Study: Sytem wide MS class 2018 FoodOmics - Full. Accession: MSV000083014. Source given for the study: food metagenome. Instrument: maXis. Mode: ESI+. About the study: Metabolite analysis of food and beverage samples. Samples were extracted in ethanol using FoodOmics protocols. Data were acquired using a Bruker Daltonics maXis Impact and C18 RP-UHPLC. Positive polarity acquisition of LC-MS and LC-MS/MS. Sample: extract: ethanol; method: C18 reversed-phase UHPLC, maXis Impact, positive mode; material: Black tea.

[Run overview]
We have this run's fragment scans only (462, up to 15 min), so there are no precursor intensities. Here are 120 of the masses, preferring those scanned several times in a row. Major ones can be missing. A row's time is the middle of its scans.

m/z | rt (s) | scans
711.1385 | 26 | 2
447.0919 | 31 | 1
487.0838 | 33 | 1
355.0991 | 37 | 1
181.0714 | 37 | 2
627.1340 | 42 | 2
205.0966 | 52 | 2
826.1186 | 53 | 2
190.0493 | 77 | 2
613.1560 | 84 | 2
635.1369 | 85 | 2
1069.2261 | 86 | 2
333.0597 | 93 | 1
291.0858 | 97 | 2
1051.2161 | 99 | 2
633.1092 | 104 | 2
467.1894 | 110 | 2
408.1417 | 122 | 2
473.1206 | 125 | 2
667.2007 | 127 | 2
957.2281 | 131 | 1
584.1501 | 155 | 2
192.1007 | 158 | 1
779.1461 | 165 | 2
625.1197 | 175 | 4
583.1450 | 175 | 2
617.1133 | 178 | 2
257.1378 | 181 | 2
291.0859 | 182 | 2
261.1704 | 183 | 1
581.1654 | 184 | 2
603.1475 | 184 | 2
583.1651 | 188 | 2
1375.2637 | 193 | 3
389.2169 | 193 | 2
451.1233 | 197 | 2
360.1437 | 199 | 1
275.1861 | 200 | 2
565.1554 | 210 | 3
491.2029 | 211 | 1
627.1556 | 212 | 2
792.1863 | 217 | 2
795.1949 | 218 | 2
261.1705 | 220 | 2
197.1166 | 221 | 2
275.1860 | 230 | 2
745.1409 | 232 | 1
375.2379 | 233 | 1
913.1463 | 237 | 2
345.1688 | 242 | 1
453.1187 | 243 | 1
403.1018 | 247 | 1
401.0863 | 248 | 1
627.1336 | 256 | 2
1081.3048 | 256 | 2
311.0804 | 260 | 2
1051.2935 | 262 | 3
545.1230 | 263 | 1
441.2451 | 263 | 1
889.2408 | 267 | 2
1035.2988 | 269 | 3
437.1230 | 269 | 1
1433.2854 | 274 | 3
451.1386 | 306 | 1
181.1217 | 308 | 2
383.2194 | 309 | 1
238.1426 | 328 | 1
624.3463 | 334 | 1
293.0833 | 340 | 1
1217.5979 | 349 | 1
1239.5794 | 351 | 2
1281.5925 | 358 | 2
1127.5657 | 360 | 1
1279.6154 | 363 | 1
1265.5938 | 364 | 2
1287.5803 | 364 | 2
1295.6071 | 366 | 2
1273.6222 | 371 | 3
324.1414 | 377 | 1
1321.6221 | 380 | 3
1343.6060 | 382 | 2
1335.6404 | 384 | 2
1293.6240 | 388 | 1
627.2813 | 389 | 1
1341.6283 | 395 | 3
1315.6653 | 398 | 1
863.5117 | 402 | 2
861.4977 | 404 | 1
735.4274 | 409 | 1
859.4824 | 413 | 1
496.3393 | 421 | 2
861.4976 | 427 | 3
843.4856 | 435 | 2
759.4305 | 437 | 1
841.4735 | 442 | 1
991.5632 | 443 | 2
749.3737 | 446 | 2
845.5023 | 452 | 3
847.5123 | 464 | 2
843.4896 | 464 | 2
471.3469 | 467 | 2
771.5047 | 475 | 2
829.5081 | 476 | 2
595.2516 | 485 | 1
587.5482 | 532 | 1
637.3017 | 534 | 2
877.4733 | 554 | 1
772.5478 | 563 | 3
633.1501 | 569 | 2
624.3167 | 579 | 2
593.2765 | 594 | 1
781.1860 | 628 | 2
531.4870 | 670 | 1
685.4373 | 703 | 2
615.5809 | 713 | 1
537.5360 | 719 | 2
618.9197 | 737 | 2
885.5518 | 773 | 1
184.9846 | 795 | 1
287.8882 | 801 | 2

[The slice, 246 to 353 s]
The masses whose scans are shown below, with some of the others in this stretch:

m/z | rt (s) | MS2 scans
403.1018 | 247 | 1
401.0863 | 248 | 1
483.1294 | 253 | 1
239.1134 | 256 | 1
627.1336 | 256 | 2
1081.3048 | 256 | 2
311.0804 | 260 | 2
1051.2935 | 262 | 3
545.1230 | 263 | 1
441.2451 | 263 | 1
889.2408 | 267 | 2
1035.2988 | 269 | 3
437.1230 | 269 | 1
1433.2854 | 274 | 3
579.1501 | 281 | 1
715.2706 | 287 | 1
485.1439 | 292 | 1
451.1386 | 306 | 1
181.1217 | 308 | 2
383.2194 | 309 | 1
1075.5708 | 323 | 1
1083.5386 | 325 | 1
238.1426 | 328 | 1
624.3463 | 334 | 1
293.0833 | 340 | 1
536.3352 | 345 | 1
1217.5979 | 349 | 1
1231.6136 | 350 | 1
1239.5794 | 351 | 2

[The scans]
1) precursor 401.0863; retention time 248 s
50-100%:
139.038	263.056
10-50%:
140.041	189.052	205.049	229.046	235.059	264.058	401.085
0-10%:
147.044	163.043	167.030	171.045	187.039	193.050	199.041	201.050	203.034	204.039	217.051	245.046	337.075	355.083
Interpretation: Likely formula C20H16O9 ([M+H]+, ion C20H17O9+). This scan alone may not settle the call.
Peaks: m/z 139.038 C7H7O3+ | m/z 147.044 C9H7O2+ | m/z 187.039 C11H7O3+ | m/z 203.034 C11H7O4+ | m/z 205.049 C11H9O4+ | m/z 235.059 C12H11O5+ | m/z 401.085 precursor
Possible structures for C20H16O9 [M+H]+ (probability): Theaflagallin, O=c1cc(C2Oc3cc(O)cc(O)c3CC2O)cc2cc(O)c(O)c(O)c2c1O, p=0.34 | O=c1ccc2c(C3Oc4cc(O)cc(O)c4CC3O)cc(O)c(O)c2c(O)c1O, p=0.14 | something else, p=0.52

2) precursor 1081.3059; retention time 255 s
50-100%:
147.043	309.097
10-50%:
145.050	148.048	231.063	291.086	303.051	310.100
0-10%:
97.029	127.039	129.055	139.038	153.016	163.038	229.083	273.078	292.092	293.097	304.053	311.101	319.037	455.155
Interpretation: [M+H]+ of C48H56O28; a weak lead is CC1OC(OCC2OC(Oc3c(-c4ccc(O)c(O)c4)oc4cc(O)cc(O)c4c3=O)C(OC(=O)C=Cc3ccc(O)cc3)C(OC3OC(CO)C(O)C(O)C3O)C2O)C(O)C(OC2OC(CO)C(O)C(O)C2O)C1O or something close to it. Class: Flavonoids.
Peaks: m/z 127.039 C6H7O3+ | m/z 129.055 C6H9O3+ | m/z 139.038 C7H7O3+ | m/z 147.043 C9H7O2+ | m/z 163.038 C9H7O3+ | m/z 291.086 C15H15O6+ | m/z 303.051 C15H11O7+ | m/z 309.097 C15H17O7+ | m/z 455.155 C21H27O11+
Possible structures for C48H56O28 [M+H]+ (probability): CC1OC(OCC2OC(Oc3c(-c4ccc(O)c(O)c4)oc4cc(O)cc(O)c4c3=O)C(OC(=O)C=Cc3ccc(O)cc3)C(OC3OC(CO)C(O)C(O)C3O)C2O)C(O)C(OC2OC(CO)C(O)C(O)C2O)C1O, p=0.10 | something else, p=0.90

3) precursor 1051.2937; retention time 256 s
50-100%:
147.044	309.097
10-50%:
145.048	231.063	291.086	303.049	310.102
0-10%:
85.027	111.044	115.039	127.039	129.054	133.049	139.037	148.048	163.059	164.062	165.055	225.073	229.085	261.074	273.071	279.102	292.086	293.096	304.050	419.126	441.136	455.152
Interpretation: Likely formula C47H54O27 ([M+H]+, ion C47H55O27+). Class: Flavonoids.
Peaks: m/z 127.039 C6H7O3+ | m/z 129.054 C6H9O3+ | m/z 147.044 C9H7O2+ | m/z 163.059 C6H11O5+ | m/z 231.063 C13H11O4+ | m/z 291.086 C15H15O6+ | m/z 303.049 C15H11O7+ | m/z 309.097 C15H17O7+ | m/z 441.136 C20H25O11+ | m/z 455.152 C21H27O11+
Possible structures for C47H54O27 [M+H]+ (probability): Camelliquercetiside A, CC1OC(OCC2OC(Oc3c(-c4ccc(O)c(O)c4)oc4cc(O)cc(O)c4c3=O)C(OC(=O)C=Cc3ccc(O)cc3)C(OC3OCC(O)C(O)C3O)C2O)C(O)C(OC2OC(CO)C(O)C(O)C2O)C1O, p=0.11 | something else, p=0.89

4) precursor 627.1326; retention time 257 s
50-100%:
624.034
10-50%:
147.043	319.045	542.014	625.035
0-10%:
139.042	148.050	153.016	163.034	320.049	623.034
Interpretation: Likely formula C30H26O15 ([M+H]+, ion C30H27O15+). Some main peaks are unassigned, so the spectrum may be mixed.

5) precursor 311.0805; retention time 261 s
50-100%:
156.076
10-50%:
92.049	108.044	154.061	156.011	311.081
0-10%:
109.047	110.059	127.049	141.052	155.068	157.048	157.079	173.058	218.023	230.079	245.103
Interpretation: [M+H]+ of C12H14N4O4S, probably Sulfadimethoxine, COc1cc(NS(=O)(=O)c2ccc(N)cc2)nc(OC)n1. Class: Benzene and substituted derivatives.
Peaks: m/z 92.049 C6H6N+ | m/z 108.044 C6H6NO+ | m/z 127.049 C5H7N2O2+ | m/z 154.061 C6H8N3O2+ | m/z 156.011 C6H6NO2S+ | m/z 156.076 C6H10N3O2+ | m/z 218.023 C6H8N3O4S+ | m/z 245.103 C12H13N4O2+ | m/z 311.081 precursor
Possible structures for C12H14N4O4S [M+H]+ (probability): Sulfadimethoxine, COc1cc(NS(=O)(=O)c2ccc(N)cc2)nc(OC)n1, p=0.79 | sulphamoprine, COc1cc(OC)nc(NS(=O)(=O)c2ccc(N)cc2)n1, p=0.09 | Sulfadoxine, COc1ncnc(NS(=O)(=O)c2ccc(N)cc2)c1OC, p=0.05 | something else, p=0.07

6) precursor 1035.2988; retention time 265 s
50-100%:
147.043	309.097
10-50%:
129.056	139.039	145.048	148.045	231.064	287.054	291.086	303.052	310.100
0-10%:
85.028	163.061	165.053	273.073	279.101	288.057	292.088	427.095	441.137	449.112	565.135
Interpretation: [M+H]+ of C47H54O26; a weak lead is CC1OC(OCC2OC(Oc3c(-c4ccc(O)cc4)oc4cc(O)cc(O)c4c3=O)C(OC(=O)C=Cc3ccc(O)cc3)C(OC3OCC(O)C(O)C3O)C2O)C(O)C(OC2OC(CO)C(O)C(O)C2O)C1O or something close to it. Class: Flavonoids.
Peaks: m/z 85.028 C4H5O2+ | m/z 139.039 C7H7O3+ | m/z 145.048 C6H9O4+ | m/z 147.043 C9H7O2+ | m/z 165.053 C9H9O3+ | m/z 231.064 C13H11O4+ | m/z 279.101 C18H15O3+ | m/z 287.054 C15H11O6+ | m/z 291.086 C15H15O6+ | m/z 309.097 C15H17O7+ | m/z 427.095 C29H15O4+
Possible structures for C47H54O26 [M+H]+ (probability): CC1OC(OCC2OC(Oc3c(-c4ccc(O)cc4)oc4cc(O)cc(O)c4c3=O)C(OC(=O)C=Cc3ccc(O)cc3)C(OC3OCC(O)C(O)C3O)C2O)C(O)C(OC2OC(CO)C(O)C(O)C2O)C1O, p=0.40 | CC1OC(OCC2OC(Oc3c(-c4ccc(O)cc4)oc4cc(O)cc(O)c4c3=O)C(OC(=O)C=Cc3ccc(O)cc3)C(OC3OC(CO)C(O)C(O)C3O)C2O)C(O)C(OC2OCC(O)C(O)C2O)C1O (in silico), p=0.04 | something else, p=0.56

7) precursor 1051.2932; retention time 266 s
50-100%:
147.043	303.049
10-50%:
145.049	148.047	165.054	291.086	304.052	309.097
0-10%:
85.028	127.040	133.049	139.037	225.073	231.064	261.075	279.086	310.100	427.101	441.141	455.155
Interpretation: Likely formula C47H54O27 ([M+H]+, ion C47H55O27+). Class: Flavonoids.
Peaks: m/z 145.049 C6H9O4+ | m/z 147.043 C9H7O2+ | m/z 165.054 C9H9O3+ | m/z 279.086 C14H15O6+ | m/z 291.086 C15H15O6+ | m/z 303.049 C15H11O7+ | m/z 309.097 C15H17O7+
Possible structures for C47H54O27 [M+H]+ (probability): Camelliquercetiside A, CC1OC(OCC2OC(Oc3c(-c4ccc(O)c(O)c4)oc4cc(O)cc(O)c4c3=O)C(OC(=O)C=Cc3ccc(O)cc3)C(OC3OCC(O)C(O)C3O)C2O)C(O)C(OC2OC(CO)C(O)C(O)C2O)C1O, p=0.11 | something else, p=0.89

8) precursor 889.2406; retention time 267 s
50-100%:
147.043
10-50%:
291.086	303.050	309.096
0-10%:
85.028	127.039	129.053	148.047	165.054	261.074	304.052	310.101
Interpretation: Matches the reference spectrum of camelliquercetiside C. Formula C41H44O22, ion [M+H]+, structure CC1OC(OCC2OC(Oc3c(-c4ccc(O)c(O)c4)oc4cc(O)cc(O)c4c3=O)C(OC(=O)C=Cc3ccc(O)cc3)C(OC3OCC(O)C(O)C3O)C2O)C(O)C(O)C1O. Isomers are not excluded. Class: Phenylpropanoids and polyketides > Flavonoids.
Peaks: m/z 127.039 C6H7O3+ | m/z 129.053 C6H9O3+ | m/z 147.043 C9H7O2+ | m/z 165.054 C9H9O3+ | m/z 291.086 C15H15O6+ | m/z 303.050 C15H11O7+ | m/z 309.096 C15H17O7+

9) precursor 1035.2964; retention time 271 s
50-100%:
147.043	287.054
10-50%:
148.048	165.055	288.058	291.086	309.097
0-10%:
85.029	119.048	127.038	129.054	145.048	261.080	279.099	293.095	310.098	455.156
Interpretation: [M+H]+ of C47H54O26; a weak lead is CC1OC(OCC2OC(Oc3c(-c4ccc(O)cc4)oc4cc(O)cc(O)c4c3=O)C(OC(=O)C=Cc3ccc(O)cc3)C(OC3OCC(O)C(O)C3O)C2O)C(O)C(OC2OC(CO)C(O)C(O)C2O)C1O or something close to it. Class: Flavonoids.
Peaks: m/z 85.029 C4H5O2+ | m/z 127.038 C6H7O3+ | m/z 129.054 C6H9O3+ | m/z 145.048 C6H9O4+ | m/z 147.043 C9H7O2+ | m/z 165.055 C9H9O3+ | m/z 279.099 C18H15O3+ | m/z 287.054 C15H11O6+ | m/z 291.086 C15H15O6+ | m/z 309.097 C15H17O7+
Possible structures for C47H54O26 [M+H]+ (probability): CC1OC(OCC2OC(Oc3c(-c4ccc(O)cc4)oc4cc(O)cc(O)c4c3=O)C(OC(=O)C=Cc3ccc(O)cc3)C(OC3OCC(O)C(O)C3O)C2O)C(O)C(OC2OC(CO)C(O)C(O)C2O)C1O, p=0.40 | CC1OC(OCC2OC(Oc3c(-c4ccc(O)cc4)oc4cc(O)cc(O)c4c3=O)C(OC(=O)C=Cc3ccc(O)cc3)C(OC3OC(CO)C(O)C(O)C3O)C2O)C(O)C(OC2OCC(O)C(O)C2O)C1O (in silico), p=0.04 | something else, p=0.56

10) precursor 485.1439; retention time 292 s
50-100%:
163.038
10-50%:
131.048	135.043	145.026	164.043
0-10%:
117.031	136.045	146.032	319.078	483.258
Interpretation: [M+H]+ of C25H24O10; a weak lead is O=C(C=Cc1ccccc1)OC1CC(O)(C(=O)O)CC(OC(=O)C=Cc2ccc(O)c(O)c2)C1O or something close to it. Class: Organooxygen compounds.
Peaks: m/z 131.048 C9H7O+ | m/z 135.043 C8H7O2+ | m/z 163.038 C9H7O3+
Possible structures for C25H24O10 [M+H]+ (probability): O=C(C=Cc1ccccc1)OC1CC(O)(C(=O)O)CC(OC(=O)C=Cc2ccc(O)c(O)c2)C1O, p=0.36 | O=C(C=Cc1ccc(O)c(O)c1)OC1CC(O)(C(=O)O)CC(O)C1OC(=O)C=Cc1ccccc1 (in silico), p=0.06 | O=C(C=Cc1ccccc1)OC1CC(O)(C(=O)O)CC(O)C1OC(=O)C=Cc1ccc(O)c(O)c1 (in silico), p=0.06 | something else, p=0.52

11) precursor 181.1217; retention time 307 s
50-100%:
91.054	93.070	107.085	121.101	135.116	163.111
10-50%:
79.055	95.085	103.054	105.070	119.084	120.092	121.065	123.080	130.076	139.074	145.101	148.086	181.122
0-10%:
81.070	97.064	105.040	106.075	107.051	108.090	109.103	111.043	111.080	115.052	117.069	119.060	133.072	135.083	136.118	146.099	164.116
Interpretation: Level 3: C11H16O2 | [M+H]+ | Dihydroactinidiolide or isomer | CC1(C)CCCC2(C)OC(=O)C=C12. Class: Organoheterocyclic compounds / Benzofurans.
Peaks: m/z 79.055 C6H7+ | m/z 81.070 C6H9+ | m/z 91.054 C7H7+ | m/z 93.070 C7H9+ | m/z 95.085 C7H11+ | m/z 97.064 C6H9O+ | m/z 105.070 C8H9+ | m/z 107.085 C8H11+ | m/z 111.043 C6H7O2+ | m/z 121.065 C8H9O+ | m/z 121.101 C9H13+ | m/z 123.080 C8H11O+ | m/z 135.116 C10H15+ | m/z 139.074 C8H11O2+ | m/z 145.101 C11H13+ | m/z 163.111 C11H15O+ | m/z 181.122 precursor

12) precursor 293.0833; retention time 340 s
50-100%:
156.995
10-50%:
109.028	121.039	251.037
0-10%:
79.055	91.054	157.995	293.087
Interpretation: [M+H]+ of C15H16O4S, probably 4-((4-Isopropoxyphenyl)sulfonyl)phenol, CC(C)Oc1ccc(S(=O)(=O)c2ccc(O)cc2)cc1. Class: Benzene and substituted derivatives.
Peaks: m/z 79.055 C6H7+ | m/z 91.054 C7H7+ | m/z 109.028 C6H5O2+ | m/z 156.995 C6H5O3S+ | m/z 251.037 C12H11O4S+
Possible structures for C15H16O4S [M+H]+ (probability): 4-((4-Isopropoxyphenyl)sulfonyl)phenol, CC(C)Oc1ccc(S(=O)(=O)c2ccc(O)cc2)cc1, p=0.90 | something else, p=0.10

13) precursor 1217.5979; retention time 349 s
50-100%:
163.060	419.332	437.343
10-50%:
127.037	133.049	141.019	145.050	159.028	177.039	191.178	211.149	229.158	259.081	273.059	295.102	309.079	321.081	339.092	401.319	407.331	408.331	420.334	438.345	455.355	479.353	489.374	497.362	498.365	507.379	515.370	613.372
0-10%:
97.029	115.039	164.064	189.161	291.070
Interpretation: [M+H]+ of C59H92O26; a weak lead is Chakasaponins I, CC=C(C)C(=O)OC1C(OC(C)=O)C2(CO)C(O)CC3(C)C(=CCC4C5(C)CCC(OC6OC(C(=O)O)C(O)C(OC7OCC(O)C(O)C7OC7OCC(O)C(O)C7O)C6OC6OC(CO)C(O)C(O)C6O)C(C)(C)C5CCC43C)C2CC1(C)C or something close to it.
Peaks: m/z 97.029 C5H5O2+ | m/z 115.039 C5H7O3+ | m/z 133.049 C5H9O4+ | m/z 145.050 C6H9O4+ | m/z 159.028 C6H7O5+ | m/z 163.060 C6H11O5+ | m/z 177.039 C6H9O6+ | m/z 191.178 C14H23+ | m/z 229.158 C16H21O+ | m/z 259.081 C11H15O7+ | m/z 273.059 C11H13O8+ | m/z 291.070 C11H15O9+ | m/z 295.102 C11H19O9+ | m/z 309.079 C11H17O10+ | m/z 321.081 C12H17O10+ | m/z 339.092 C12H19O11+ | m/z 401.319 C30H41+ | m/z 407.331 C29H43O+ | m/z 419.332 C30H43O+ | m/z 437.343 C23H49O7+ | m/z 479.353 C25H51O8+ | m/z 489.374 C27H53O7+ | m/z 497.362 C32H49O4+ | m/z 507.379 C34H51O3+ | m/z 515.370 C32H51O5+
Possible structures for C59H92O26 [M+H]+ (probability): Chakasaponins I, CC=C(C)C(=O)OC1C(OC(C)=O)C2(CO)C(O)CC3(C)C(=CCC4C5(C)CCC(OC6OC(C(=O)O)C(O)C(OC7OCC(O)C(O)C7OC7OCC(O)C(O)C7O)C6OC6OC(CO)C(O)C(O)C6O)C(C)(C)C5CCC43C)C2CC1(C)C, p=0.13 | CC=C(C)C(=O)OC1C(OC(C)=O)C(C)(C)CC2C3=CCC4C5(C)CCC(OC6OC(C(=O)O)C(O)C(OC7OCC(O)C(O)C7OC7OCC(O)C(O)C7O)C6OC6OC(CO)C(O)C(O)C6O)C(C)(C)C5CCC4(C)C3(C)CC(O)C21CO, p=0.07 | CC=C(C)C(=O)OC1C(O)C2(COC(C)=O)C(O)CC3(C)C(=CCC4C5(C)CCC(OC6OC(C(=O)O)C(O)C(OC7OCC(O)C(O)C7OC7OCC(O)C(O)C7O)C6OC6OC(CO)C(O)C(O)C6O)C(C)(C)C5CCC43C)C2CC1(C)C, p=0.05 | something else, p=0.75

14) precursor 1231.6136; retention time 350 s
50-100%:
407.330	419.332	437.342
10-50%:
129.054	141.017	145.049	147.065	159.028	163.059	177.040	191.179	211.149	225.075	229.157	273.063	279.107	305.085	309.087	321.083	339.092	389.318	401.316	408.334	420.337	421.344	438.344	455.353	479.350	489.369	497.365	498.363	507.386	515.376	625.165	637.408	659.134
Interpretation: The ion is C60H95O26+. Class: Prenol lipids.
Peaks: m/z 129.054 C6H9O3+ | m/z 141.017 C6H5O4+ | m/z 145.049 C6H9O4+ | m/z 147.065 C6H11O4+ | m/z 159.028 C6H7O5+ | m/z 163.059 C6H11O5+ | m/z 177.040 C6H9O6+ | m/z 191.179 C14H23+ | m/z 225.075 C11H13O5+ | m/z 229.157 C16H21O+ | m/z 279.107 C11H19O8+ | m/z 305.085 C12H17O9+ | m/z 339.092 C12H19O11+ | m/z 389.318 C29H41+ | m/z 401.316 C30H41+ | m/z 407.330 C29H43O+ | m/z 421.344 C30H45O+ | m/z 479.350 C32H47O3+ | m/z 489.369 C34H49O2+ | m/z 497.365 C25H53O9+ | m/z 507.386 C27H55O8+

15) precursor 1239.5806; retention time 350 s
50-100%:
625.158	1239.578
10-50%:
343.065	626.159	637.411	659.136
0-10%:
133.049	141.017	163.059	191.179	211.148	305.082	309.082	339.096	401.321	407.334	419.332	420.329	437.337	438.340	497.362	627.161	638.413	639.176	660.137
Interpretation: Elutes with scan 13, and the two masses fit one molecule, C59H92O26, as [M+H]+ there and [M+Na]+ here. The ion is then C59H92NaO26+.

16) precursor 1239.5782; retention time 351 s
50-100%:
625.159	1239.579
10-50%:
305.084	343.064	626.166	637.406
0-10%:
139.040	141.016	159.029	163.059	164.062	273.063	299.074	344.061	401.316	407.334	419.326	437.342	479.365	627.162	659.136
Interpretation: Comes out with scan 13, and together they fit one molecule, C59H92O26, as [M+H]+ there and [M+Na]+ here. That would make the ion C59H92NaO26+.

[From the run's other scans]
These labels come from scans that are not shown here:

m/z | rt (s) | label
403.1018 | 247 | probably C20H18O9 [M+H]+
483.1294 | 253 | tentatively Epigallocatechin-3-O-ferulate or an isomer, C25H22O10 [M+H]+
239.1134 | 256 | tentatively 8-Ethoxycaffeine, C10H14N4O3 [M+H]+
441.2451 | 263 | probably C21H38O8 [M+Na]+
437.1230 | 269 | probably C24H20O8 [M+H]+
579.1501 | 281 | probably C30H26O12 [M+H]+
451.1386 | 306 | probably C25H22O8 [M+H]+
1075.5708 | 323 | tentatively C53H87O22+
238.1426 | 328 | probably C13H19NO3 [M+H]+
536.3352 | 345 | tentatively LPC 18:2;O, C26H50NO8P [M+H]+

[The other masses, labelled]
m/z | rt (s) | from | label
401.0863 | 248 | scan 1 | probably C20H16O9 [M+H]+
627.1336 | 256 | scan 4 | probably C30H26O15 [M+H]+ (the spectrum may be mixed)
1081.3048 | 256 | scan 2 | tentatively CC1OC(OCC2OC(Oc3c(-c4ccc(O)c(O)c4)oc4cc(O)cc(O)c4c3=O)C(OC(=O)C=Cc3ccc(O)cc3)C(OC3OC(CO)C(O)C(O)C3O)C2O)C(O)C(OC2OC(CO)C(O)C(O)C2O)C1O or an isomer, C48H56O28 [M+H]+
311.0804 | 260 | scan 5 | likely Sulfadimethoxine, C12H14N4O4S [M+H]+, often an added standard
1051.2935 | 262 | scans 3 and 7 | probably C47H54O27 [M+H]+
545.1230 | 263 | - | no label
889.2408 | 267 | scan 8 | putatively camelliquercetiside C or an isomer, C41H44O22 [M+H]+
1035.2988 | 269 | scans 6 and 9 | tentatively CC1OC(OCC2OC(Oc3c(-c4ccc(O)cc4)oc4cc(O)cc(O)c4c3=O)C(OC(=O)C=Cc3ccc(O)cc3)C(OC3OCC(O)C(O)C3O)C2O)C(O)C(OC2OC(CO)C(O)C(O)C2O)C1O or an isomer, C47H54O26 [M+H]+
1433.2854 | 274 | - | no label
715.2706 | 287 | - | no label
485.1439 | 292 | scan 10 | tentatively O=C(C=Cc1ccccc1)OC1CC(O)(C(=O)O)CC(OC(=O)C=Cc2ccc(O)c(O)c2)C1O or an isomer, C25H24O10 [M+H]+
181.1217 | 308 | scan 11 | tentatively Dihydroactinidiolide or an isomer, C11H16O2 [M+H]+
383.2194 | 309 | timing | probably [2M+Na]+ of the molecule that gives 181.1217 (tentatively Dihydroactinidiolide or an isomer)
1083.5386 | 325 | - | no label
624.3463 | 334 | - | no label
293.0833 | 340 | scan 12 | likely 4-((4-Isopropoxyphenyl)sulfonyl)phenol, C15H16O4S [M+H]+, usually a lab contaminant
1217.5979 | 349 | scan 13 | tentatively Chakasaponins I or an isomer, C59H92O26 [M+H]+
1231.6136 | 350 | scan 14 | C60H95O26+
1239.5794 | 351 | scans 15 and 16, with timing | probably [M+Na]+ of the molecule that gives 1217.5979 (tentatively Chakasaponins I or an isomer)

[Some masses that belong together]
- At 308 s, 2 masses probably come from one molecule, tentatively Dihydroactinidiolide or an isomer (C11H16O2): 181.1217 [M+H]+ and 383.2194 [2M+Na]+.
- At 349 s, 2 masses probably come from one molecule, tentatively Chakasaponins I or an isomer (C59H92O26): 1217.5979 [M+H]+ and 1239.5794 [M+Na]+.